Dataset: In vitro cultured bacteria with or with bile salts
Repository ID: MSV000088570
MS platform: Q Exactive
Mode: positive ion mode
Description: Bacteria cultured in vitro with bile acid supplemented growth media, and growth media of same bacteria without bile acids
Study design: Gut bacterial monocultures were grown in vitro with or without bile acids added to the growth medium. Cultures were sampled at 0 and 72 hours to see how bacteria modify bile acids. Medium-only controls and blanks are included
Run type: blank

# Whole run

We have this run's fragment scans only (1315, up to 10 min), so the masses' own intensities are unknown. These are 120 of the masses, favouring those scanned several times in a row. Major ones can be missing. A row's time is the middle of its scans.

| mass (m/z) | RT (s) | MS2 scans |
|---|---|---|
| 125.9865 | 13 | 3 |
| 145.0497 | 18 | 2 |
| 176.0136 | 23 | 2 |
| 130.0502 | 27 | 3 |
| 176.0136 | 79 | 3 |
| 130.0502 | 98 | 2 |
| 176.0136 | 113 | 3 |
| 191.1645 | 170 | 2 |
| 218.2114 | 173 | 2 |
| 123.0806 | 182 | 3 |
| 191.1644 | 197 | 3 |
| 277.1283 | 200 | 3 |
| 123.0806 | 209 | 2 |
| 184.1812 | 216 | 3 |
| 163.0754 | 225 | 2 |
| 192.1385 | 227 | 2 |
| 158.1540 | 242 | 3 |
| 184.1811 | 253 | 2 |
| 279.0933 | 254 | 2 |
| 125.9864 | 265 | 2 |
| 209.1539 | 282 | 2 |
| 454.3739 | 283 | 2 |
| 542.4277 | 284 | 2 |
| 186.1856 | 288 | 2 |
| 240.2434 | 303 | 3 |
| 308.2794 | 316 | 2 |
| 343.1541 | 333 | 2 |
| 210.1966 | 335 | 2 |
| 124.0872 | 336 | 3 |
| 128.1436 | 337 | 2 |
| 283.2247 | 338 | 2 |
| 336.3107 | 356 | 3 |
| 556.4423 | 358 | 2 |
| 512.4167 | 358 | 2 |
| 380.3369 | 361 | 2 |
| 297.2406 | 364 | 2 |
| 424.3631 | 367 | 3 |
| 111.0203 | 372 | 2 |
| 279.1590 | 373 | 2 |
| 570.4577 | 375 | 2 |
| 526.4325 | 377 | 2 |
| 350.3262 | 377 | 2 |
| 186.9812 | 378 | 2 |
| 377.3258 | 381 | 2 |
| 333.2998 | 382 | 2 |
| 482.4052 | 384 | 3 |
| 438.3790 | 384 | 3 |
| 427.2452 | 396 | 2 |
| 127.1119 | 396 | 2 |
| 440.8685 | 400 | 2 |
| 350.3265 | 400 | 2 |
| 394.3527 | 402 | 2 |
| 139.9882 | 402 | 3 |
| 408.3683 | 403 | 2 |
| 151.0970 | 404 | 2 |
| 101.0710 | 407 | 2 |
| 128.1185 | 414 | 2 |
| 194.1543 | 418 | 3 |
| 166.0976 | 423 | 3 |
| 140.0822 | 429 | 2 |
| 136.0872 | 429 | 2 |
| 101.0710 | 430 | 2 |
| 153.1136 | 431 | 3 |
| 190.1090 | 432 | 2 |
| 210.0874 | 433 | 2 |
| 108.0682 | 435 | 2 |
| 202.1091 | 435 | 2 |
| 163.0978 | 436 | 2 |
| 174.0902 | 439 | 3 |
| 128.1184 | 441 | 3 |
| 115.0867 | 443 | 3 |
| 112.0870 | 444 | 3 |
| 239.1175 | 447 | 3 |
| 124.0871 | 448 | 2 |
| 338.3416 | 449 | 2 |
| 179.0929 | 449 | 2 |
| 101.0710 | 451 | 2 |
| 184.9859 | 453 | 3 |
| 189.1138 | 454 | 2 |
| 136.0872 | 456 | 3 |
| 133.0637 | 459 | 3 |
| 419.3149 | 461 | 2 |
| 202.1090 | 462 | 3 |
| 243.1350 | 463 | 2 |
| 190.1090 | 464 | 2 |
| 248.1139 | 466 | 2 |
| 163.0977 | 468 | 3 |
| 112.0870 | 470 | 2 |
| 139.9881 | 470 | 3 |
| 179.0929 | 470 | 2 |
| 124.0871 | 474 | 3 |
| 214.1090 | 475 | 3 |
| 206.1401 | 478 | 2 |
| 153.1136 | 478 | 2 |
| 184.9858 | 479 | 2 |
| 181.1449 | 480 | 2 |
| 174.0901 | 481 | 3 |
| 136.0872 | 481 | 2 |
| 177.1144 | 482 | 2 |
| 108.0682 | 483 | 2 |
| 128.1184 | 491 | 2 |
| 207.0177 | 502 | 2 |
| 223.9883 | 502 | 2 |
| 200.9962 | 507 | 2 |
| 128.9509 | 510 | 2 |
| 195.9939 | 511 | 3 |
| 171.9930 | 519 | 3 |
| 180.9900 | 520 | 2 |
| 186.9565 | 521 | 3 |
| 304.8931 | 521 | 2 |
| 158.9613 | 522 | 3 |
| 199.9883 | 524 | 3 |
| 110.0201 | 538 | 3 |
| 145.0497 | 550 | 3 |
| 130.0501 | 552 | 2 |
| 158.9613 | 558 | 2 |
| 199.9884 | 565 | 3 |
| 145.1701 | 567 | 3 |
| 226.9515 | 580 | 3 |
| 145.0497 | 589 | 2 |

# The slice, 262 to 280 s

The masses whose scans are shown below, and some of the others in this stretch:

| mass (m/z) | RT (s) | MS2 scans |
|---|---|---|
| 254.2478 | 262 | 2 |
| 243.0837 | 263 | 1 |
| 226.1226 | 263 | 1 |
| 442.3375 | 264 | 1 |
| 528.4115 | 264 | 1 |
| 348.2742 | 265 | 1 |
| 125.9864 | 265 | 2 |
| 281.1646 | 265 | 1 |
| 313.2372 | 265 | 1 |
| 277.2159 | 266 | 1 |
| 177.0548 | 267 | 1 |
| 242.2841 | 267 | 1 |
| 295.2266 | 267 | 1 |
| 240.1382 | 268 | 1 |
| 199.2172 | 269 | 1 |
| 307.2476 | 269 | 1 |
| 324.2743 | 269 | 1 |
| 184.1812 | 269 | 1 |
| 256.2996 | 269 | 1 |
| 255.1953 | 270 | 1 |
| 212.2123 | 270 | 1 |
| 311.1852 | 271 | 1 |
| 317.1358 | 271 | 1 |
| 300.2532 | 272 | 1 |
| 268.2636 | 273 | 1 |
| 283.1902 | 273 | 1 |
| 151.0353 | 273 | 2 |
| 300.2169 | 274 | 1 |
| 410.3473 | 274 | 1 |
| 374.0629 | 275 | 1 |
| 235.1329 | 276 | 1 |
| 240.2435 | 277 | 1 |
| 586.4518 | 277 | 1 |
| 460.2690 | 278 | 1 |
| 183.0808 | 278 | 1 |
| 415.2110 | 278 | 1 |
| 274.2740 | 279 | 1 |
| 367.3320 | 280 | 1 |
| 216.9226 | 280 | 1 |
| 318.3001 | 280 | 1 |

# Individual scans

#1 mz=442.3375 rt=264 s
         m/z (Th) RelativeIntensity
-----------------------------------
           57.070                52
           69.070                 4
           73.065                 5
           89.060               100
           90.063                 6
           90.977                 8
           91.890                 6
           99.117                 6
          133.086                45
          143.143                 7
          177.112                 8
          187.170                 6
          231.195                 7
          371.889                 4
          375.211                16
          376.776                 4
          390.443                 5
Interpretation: Likely formula C21H44O8 ([M+NH4]+, ion C21H48NO8+). Class: Organooxygen compounds.
Chance of each structure for C21H44O8 [M+NH4]+: CCCCCCCOCCOCCOCCOCCOCCOCCOCCO (48%); CCC(C)CCCOCCOCCOCCOCCOCCOCCOCCO (6%); other (46%)
Peak assignments: 57.070 C4H9+; 69.070 C5H9+; 73.065 C4H9O+; 89.060 C4H9O2+; 99.117 C7H15+; 133.086 C6H13O3+; 143.143 C9H19O+; 177.112 C8H17O4+; 187.170 C11H23O2+; 231.195 C13H27O3+

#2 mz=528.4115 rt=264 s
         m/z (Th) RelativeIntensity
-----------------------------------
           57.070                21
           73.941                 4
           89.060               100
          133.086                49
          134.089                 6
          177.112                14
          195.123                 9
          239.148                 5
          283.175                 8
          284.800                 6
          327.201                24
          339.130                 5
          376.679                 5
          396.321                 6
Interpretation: Likely formula C26H54O9 ([M+NH4]+, ion C26H58NO9+).
Chance of each structure for C26H54O9 [M+NH4]+: CCCCCCCCCCC(O)COCCOCCOCCOCCOCCOCCOCCO (15%); OCCCCCCCCCCCCOCCOCCOCCOCCOCCOCCOCCO (in silico) (5%); CCCCCCCCCCCC(O)OCCOCCOCCOCCOCCOCCOCCO (in silico) (3%); other (77%)
Peak assignments: 57.070 C4H9+; 89.060 C4H9O2+; 133.086 C6H13O3+; 177.112 C8H17O4+; 195.123 C8H19O5+; 239.148 C10H23O6+; 283.175 C12H27O7+; 327.201 C14H31O8+

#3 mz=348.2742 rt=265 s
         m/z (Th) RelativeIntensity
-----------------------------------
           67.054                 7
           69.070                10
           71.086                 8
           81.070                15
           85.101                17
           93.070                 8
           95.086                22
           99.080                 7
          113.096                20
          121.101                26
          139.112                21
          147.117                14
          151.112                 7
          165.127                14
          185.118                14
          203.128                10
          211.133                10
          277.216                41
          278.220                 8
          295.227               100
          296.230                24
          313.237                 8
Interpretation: A weak lead: FA 18:1;O3, C18H34O5, [M+NH4]+.
Peak assignments: 67.054 C5H7+; 69.070 C5H9+; 71.086 C5H11+; 81.070 C6H9+; 85.101 C6H13+; 93.070 C7H9+; 95.086 C7H11+; 99.080 C6H11O+; 113.096 C7H13O+; 121.101 C9H13+; 139.112 C9H15O+; 147.117 C11H15+; 151.112 C10H15O+; 165.127 C11H17O+; 185.118 C10H17O3+; 203.128 C10H19O4+; 277.216 C18H29O2+; 295.227 C18H31O3+ (2 H2O + NH3 lost); 313.237 C18H33O4+ (H2O + NH3 lost)

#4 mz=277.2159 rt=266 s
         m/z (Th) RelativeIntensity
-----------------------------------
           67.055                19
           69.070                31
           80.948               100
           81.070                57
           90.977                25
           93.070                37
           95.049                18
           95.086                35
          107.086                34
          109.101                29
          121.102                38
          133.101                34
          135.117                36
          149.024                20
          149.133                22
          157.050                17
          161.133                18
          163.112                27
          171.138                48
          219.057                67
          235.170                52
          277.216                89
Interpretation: Composition C18H29O2+; not identified further.
Peak assignments: 67.055 C5H7+; 69.070 C5H9+; 81.070 C6H9+; 93.070 C7H9+; 95.049 C6H7O+; 95.086 C7H11+; 107.086 C8H11+; 109.101 C8H13+; 121.102 C9H13+; 133.101 C10H13+; 135.117 C10H15+; 149.133 C11H17+; 161.133 C12H17+; 163.112 C11H15O+; 171.138 C10H19O2+; 235.170 C15H23O2+ (C3H6 lost); 277.216 C18H29O2+ (precursor)

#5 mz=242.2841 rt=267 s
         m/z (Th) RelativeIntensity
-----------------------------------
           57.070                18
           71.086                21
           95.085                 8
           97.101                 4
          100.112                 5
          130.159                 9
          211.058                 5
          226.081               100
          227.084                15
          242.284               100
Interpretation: Ion formula probably C16H36N+. The call may need more than this one scan.

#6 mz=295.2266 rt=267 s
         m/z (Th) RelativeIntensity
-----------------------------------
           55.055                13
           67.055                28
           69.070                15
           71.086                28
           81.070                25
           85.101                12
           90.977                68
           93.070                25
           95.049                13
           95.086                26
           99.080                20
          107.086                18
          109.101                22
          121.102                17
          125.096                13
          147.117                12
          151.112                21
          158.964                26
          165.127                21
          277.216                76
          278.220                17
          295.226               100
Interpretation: Comes out with scan 3, and the two masses fit one molecule, C18H34O5, as [M+NH4]+ there and [M+H-2H2O]+ here. So this ion is probably C18H31O3+.
Peak assignments: 55.055 C4H7+; 67.055 C5H7+; 69.070 C5H9+; 71.086 C5H11+; 81.070 C6H9+; 85.101 C6H13+; 93.070 C7H9+; 95.049 C6H7O+; 95.086 C7H11+; 99.080 C6H11O+; 107.086 C8H11+; 109.101 C8H13+; 121.102 C9H13+; 125.096 C8H13O+; 147.117 C11H15+; 151.112 C10H15O+; 165.127 C11H17O+; 277.216 C18H29O2+ (H2O lost); 295.226 C18H31O3+ (precursor)

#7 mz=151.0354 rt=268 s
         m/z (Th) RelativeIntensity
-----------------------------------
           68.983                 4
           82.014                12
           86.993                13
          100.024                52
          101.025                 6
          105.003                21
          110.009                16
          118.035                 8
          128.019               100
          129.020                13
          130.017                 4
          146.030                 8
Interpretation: Likely magnesium adduct ion: MgC5H7N2O2+.

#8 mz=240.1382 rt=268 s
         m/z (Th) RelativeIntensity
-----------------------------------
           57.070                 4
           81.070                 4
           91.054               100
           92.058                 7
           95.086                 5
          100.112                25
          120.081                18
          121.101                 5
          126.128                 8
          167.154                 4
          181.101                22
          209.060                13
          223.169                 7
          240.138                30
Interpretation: Likely formula C16H17NO ([M+H]+, ion C16H18NO+).
Chance of each structure for C16H17NO [M+H]+: N,N-dibenzylacetamide, CC(=O)N(Cc1ccccc1)Cc1ccccc1 (46%); other (54%)
Peak assignments: 57.070 C4H9+; 81.070 C6H9+; 91.054 C7H7+; 95.086 C7H11+; 120.081 C8H10N+; 121.101 C9H13+; 181.101 C14H13+ (C2H5NO lost); 240.138 C16H18NO+ (precursor)

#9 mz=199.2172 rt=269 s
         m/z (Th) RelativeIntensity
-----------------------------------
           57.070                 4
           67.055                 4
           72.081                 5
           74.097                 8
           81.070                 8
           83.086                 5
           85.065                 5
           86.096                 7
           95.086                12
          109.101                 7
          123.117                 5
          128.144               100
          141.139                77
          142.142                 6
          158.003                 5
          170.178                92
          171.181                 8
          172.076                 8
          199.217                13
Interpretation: Tentative formulas, best first: C12H27N2+, score 0.59. The first would be C12H26N2 as [M+H]+. If C12H27N2+: peaks explained: 141.139 C8H17N2+, 128.144 C8H18N+, 109.101 C8H13+, 95.086 C7H11+, 86.096 C5H12N+, 83.086 C6H11+, 81.070 C6H9+, 74.097 C4H12N+, 72.081 C4H10N+, 67.055 C5H7+, 57.070 C4H9+. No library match.

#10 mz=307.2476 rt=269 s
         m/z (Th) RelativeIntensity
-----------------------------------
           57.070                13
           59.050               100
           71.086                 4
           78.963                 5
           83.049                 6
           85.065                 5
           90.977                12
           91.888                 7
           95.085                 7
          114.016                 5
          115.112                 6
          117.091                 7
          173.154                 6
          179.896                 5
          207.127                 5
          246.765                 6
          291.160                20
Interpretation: Likely formula C16H34O5 ([M+H]+, ion C16H35O5+). Class: Organooxygen compounds.
Peak assignments: 57.070 C4H9+; 59.050 C3H7O+; 71.086 C5H11+; 83.049 C5H7O+; 85.065 C5H9O+; 95.085 C7H11+; 115.112 C7H15O+; 117.091 C6H13O2+; 173.154 C10H21O2+

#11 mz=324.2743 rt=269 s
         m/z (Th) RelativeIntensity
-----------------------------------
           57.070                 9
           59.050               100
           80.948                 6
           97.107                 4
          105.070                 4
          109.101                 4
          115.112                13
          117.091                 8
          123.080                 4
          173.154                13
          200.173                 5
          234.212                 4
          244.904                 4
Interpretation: Comes out with scan 10, and the two masses fit one molecule, C16H34O5, as [M+H]+ there and [M+NH4]+ here. The ion is then C16H38NO5+.
Peak assignments: 57.070 C4H9+; 59.050 C3H7O+; 105.070 C8H9+; 109.101 C8H13+; 115.112 C7H15O+; 117.091 C6H13O2+; 123.080 C8H11O+; 173.154 C10H21O2+

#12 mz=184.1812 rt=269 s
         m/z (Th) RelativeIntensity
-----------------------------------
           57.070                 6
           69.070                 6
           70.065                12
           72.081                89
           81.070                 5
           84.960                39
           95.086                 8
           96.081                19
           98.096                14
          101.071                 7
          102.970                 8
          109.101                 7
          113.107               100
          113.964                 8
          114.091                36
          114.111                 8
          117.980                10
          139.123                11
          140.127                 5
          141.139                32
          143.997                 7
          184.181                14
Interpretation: Ion formula probably C10H22N3+. This ion alone may not settle the call.
Peak assignments: 57.070 C4H9+; 69.070 C5H9+; 70.065 C4H8N+; 72.081 C4H10N+; 81.070 C6H9+; 95.086 C7H11+ (C3H11N3 lost); 96.081 C6H10N+ (C4H12N2 lost); 98.096 C6H12N+ (C4H10N2 lost); 109.101 C8H13+ (C2H9N3 lost); 113.107 C6H13N2+ (C4H9N lost); 139.123 C8H15N2+ (C2H7N lost); 141.139 C8H17N2+ (C2H5N lost); 184.181 C10H22N3+ (precursor)

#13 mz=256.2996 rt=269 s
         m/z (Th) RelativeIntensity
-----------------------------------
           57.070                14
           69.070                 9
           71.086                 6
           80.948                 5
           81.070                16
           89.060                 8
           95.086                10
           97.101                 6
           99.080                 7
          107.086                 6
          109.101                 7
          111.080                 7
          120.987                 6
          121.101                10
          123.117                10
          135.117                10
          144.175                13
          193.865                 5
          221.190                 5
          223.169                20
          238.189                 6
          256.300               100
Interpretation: Ion formula probably C17H38N+. The call may need more than this one scan.

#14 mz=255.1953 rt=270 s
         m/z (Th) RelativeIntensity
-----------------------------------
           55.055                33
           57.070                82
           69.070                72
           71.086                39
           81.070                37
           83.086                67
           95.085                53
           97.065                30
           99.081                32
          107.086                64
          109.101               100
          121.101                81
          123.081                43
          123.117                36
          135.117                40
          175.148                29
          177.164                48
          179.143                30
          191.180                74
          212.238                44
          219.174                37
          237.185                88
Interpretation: Likely formula C15H26O3 ([M+H]+, ion C15H27O3+).
Peak assignments: 55.055 C4H7+; 57.070 C4H9+; 69.070 C5H9+; 71.086 C5H11+; 81.070 C6H9+; 83.086 C6H11+; 95.085 C7H11+; 97.065 C6H9O+; 99.081 C6H11O+; 107.086 C8H11+; 109.101 C8H13+; 121.101 C9H13+; 123.081 C8H11O+; 123.117 C9H15+; 135.117 C10H15+; 175.148 C13H19+; 177.164 C13H21+ (C2H6O3 lost); 179.143 C12H19O+ (C3H8O2 lost); 191.180 C14H23+ (CH2O2 + H2O lost); 219.174 C15H23O+ (2 H2O lost); 237.185 C15H25O2+ (H2O lost)

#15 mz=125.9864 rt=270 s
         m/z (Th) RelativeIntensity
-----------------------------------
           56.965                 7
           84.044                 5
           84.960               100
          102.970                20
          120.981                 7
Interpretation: Likely calcium adduct ion: CaC3H4NO2+.

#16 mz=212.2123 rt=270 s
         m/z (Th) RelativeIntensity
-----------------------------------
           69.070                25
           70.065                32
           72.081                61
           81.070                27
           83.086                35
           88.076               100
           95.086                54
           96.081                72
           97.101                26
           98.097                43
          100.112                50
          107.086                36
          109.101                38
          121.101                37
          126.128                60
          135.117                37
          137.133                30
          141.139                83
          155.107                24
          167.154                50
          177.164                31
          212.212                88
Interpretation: Composition C12H26N3+; not identified further. This ion alone may not settle the call.
Peak assignments: 69.070 C5H9+; 70.065 C4H8N+; 72.081 C4H10N+; 81.070 C6H9+; 83.086 C6H11+; 95.086 C7H11+; 96.081 C6H10N+; 97.101 C7H13+; 98.097 C6H12N+; 100.112 C6H14N+; 107.086 C8H11+; 109.101 C8H13+; 126.128 C8H16N+ (C4H10N2 lost); 137.133 C10H17+ (C2H9N3 lost); 141.139 C8H17N2+ (C4H9N lost); 167.154 C10H19N2+ (C2H7N lost); 212.212 C12H26N3+ (precursor)

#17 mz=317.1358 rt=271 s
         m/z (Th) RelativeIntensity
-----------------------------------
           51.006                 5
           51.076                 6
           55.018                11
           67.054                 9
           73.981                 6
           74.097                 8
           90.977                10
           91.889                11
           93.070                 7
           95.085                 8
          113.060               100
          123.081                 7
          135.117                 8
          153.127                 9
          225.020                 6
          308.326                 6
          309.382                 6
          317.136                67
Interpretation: By mass alone: 153.127 C10H17O+, 135.117 C10H15+, 123.081 C8H11O+, 113.060 C6H9O2+, 95.085 C7H11+, 93.070 C7H9+, 74.097 C4H12N+, 67.054 C5H7+, 55.018 C3H3O+. Tentative formulas, best first: C11H26O8P+, score 0.22; C16H22NaO5+, score 0.09. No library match.

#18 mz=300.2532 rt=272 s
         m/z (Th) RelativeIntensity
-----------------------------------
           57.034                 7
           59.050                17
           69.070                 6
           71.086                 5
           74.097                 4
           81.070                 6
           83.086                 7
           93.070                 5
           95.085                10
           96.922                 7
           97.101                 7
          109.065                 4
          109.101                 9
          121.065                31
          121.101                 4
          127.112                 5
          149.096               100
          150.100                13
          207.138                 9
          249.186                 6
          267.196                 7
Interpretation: Likely formula C17H30O3 ([M+NH4]+, ion C17H34NO3+).
Peak assignments: 57.034 C3H5O+; 59.050 C3H7O+; 69.070 C5H9+; 71.086 C5H11+; 81.070 C6H9+; 83.086 C6H11+; 93.070 C7H9+; 95.085 C7H11+; 97.101 C7H13+; 109.065 C7H9O+; 109.101 C8H13+; 121.065 C8H9O+; 121.101 C9H13+; 127.112 C8H15O+; 149.096 C10H13O+

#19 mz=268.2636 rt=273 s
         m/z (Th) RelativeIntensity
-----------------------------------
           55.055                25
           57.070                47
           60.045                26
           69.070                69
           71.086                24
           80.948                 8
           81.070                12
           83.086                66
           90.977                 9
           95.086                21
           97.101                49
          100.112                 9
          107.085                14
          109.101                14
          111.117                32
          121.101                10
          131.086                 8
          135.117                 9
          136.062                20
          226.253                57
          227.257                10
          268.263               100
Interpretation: Composition C17H34NO+; not identified further.
Peak assignments: 55.055 C4H7+; 57.070 C4H9+; 60.045 C2H6NO+; 69.070 C5H9+; 71.086 C5H11+; 81.070 C6H9+; 83.086 C6H11+; 95.086 C7H11+; 97.101 C7H13+; 100.112 C6H14N+; 107.085 C8H11+; 109.101 C8H13+; 111.117 C8H15+; 121.101 C9H13+; 135.117 C10H15+; 226.253 C15H32N+ (C2H2O lost); 268.263 C17H34NO+ (precursor)

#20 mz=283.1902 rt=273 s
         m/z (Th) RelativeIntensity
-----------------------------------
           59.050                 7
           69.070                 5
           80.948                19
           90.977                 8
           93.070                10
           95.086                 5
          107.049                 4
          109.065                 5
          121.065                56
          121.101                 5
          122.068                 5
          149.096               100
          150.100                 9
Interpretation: Likely formula C16H26O4 ([M+H]+, ion C16H27O4+).
Peak assignments: 59.050 C3H7O+; 69.070 C5H9+; 93.070 C7H9+; 95.086 C7H11+; 107.049 C7H7O+; 109.065 C7H9O+; 121.065 C8H9O+; 121.101 C9H13+; 149.096 C10H13O+

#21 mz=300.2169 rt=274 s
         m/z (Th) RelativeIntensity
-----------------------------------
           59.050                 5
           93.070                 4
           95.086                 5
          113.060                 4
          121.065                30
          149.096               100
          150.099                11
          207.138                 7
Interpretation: Elutes with scan 20, and together they fit one molecule, C16H26O4, as [M+H]+ there and [M+NH4]+ here. The ion is then C16H30NO4+.
Peak assignments: 59.050 C3H7O+; 93.070 C7H9+; 95.086 C7H11+; 113.060 C6H9O2+; 121.065 C8H9O+; 149.096 C10H13O+; 207.138 C13H19O2+

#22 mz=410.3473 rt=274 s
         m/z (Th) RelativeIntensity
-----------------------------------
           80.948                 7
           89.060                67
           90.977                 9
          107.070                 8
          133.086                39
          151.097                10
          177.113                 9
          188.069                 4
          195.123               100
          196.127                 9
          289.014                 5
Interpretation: Likely formula C21H44O6 ([M+NH4]+, ion C21H48NO6+).
Peak assignments: 107.070 C4H11O3+; 151.097 C6H15O4+; 195.123 C8H19O5+

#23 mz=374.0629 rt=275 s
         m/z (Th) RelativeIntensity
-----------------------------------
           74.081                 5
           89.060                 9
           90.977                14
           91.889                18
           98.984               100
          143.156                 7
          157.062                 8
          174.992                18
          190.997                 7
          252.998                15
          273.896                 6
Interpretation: Reads as inorganic or metal-containing ion.

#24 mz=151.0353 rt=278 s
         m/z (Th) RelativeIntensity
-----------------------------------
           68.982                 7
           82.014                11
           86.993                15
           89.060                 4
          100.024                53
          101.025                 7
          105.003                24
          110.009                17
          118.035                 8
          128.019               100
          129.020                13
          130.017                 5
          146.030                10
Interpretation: Likely magnesium adduct ion: MgC5H7N2O2+.

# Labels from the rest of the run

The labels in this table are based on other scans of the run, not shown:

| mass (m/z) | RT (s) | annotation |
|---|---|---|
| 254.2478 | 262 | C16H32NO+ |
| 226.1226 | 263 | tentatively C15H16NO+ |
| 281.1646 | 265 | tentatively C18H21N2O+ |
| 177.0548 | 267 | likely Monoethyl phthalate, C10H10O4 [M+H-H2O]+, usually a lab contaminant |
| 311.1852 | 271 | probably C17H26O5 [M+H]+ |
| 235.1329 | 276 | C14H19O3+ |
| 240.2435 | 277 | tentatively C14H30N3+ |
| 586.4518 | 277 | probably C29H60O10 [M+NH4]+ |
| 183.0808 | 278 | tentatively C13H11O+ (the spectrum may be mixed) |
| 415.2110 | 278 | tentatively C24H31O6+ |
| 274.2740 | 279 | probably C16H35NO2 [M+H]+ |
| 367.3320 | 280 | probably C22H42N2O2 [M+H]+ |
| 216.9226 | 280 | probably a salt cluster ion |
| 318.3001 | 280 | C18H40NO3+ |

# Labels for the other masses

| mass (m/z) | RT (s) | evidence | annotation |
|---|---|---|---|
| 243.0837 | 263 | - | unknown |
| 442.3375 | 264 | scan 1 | probably C21H44O8 [M+NH4]+ |
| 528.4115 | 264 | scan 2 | probably C26H54O9 [M+NH4]+ |
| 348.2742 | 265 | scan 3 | tentatively FA 18:1;O3, C18H34O5 [M+NH4]+ |
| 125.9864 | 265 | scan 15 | probably a calcium adduct ion |
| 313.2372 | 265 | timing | probably [M+H-H2O]+ of the molecule that gives 348.2742 (tentatively FA 18:1;O3) |
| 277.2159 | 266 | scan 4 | C18H29O2+ |
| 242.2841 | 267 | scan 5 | tentatively C16H36N+ |
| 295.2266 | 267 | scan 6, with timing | probably [M+H-2H2O]+ of the molecule that gives 348.2742 (tentatively FA 18:1;O3) |
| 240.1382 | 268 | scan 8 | probably C16H17NO [M+H]+ |
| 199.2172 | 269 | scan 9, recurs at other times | unknown (perhaps background, or a peak's tail) |
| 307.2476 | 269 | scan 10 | probably C16H34O5 [M+H]+ |
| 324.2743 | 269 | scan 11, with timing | probably [M+NH4]+ of the molecule that gives 307.2476 (C16H34O5) |
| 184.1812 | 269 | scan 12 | tentatively C10H22N3+ |
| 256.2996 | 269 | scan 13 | tentatively C17H38N+ |
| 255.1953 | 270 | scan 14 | probably C15H26O3 [M+H]+ |
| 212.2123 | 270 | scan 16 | probably C12H26N3+ |
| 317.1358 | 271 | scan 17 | unknown |
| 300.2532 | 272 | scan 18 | probably C17H30O3 [M+NH4]+ |
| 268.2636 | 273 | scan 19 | C17H34NO+ |
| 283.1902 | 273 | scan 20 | probably C16H26O4 [M+H]+ |
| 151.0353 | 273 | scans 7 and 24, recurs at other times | probably a magnesium adduct ion (perhaps background, or a peak's tail) |
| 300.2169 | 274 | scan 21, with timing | probably [M+NH4]+ of the molecule that gives 283.1902 (C16H26O4) |
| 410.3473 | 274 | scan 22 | probably C21H44O6 [M+NH4]+ |
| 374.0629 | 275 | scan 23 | probably an inorganic or metal-containing ion |
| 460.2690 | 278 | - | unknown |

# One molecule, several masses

- At 265 s, 3 masses probably come from one molecule, tentatively FA 18:1;O3 (C18H34O5): 348.2742 [M+NH4]+, 313.2372 [M+H-H2O]+ and 295.2266 [M+H-2H2O]+.
- At 269 s, 2 masses probably come from one molecule, C16H34O5: 307.2476 [M+H]+ and 324.2743 [M+NH4]+.
- At 273 s, 2 masses probably come from one molecule, C16H26O4: 283.1902 [M+H]+ and 300.2169 [M+NH4]+.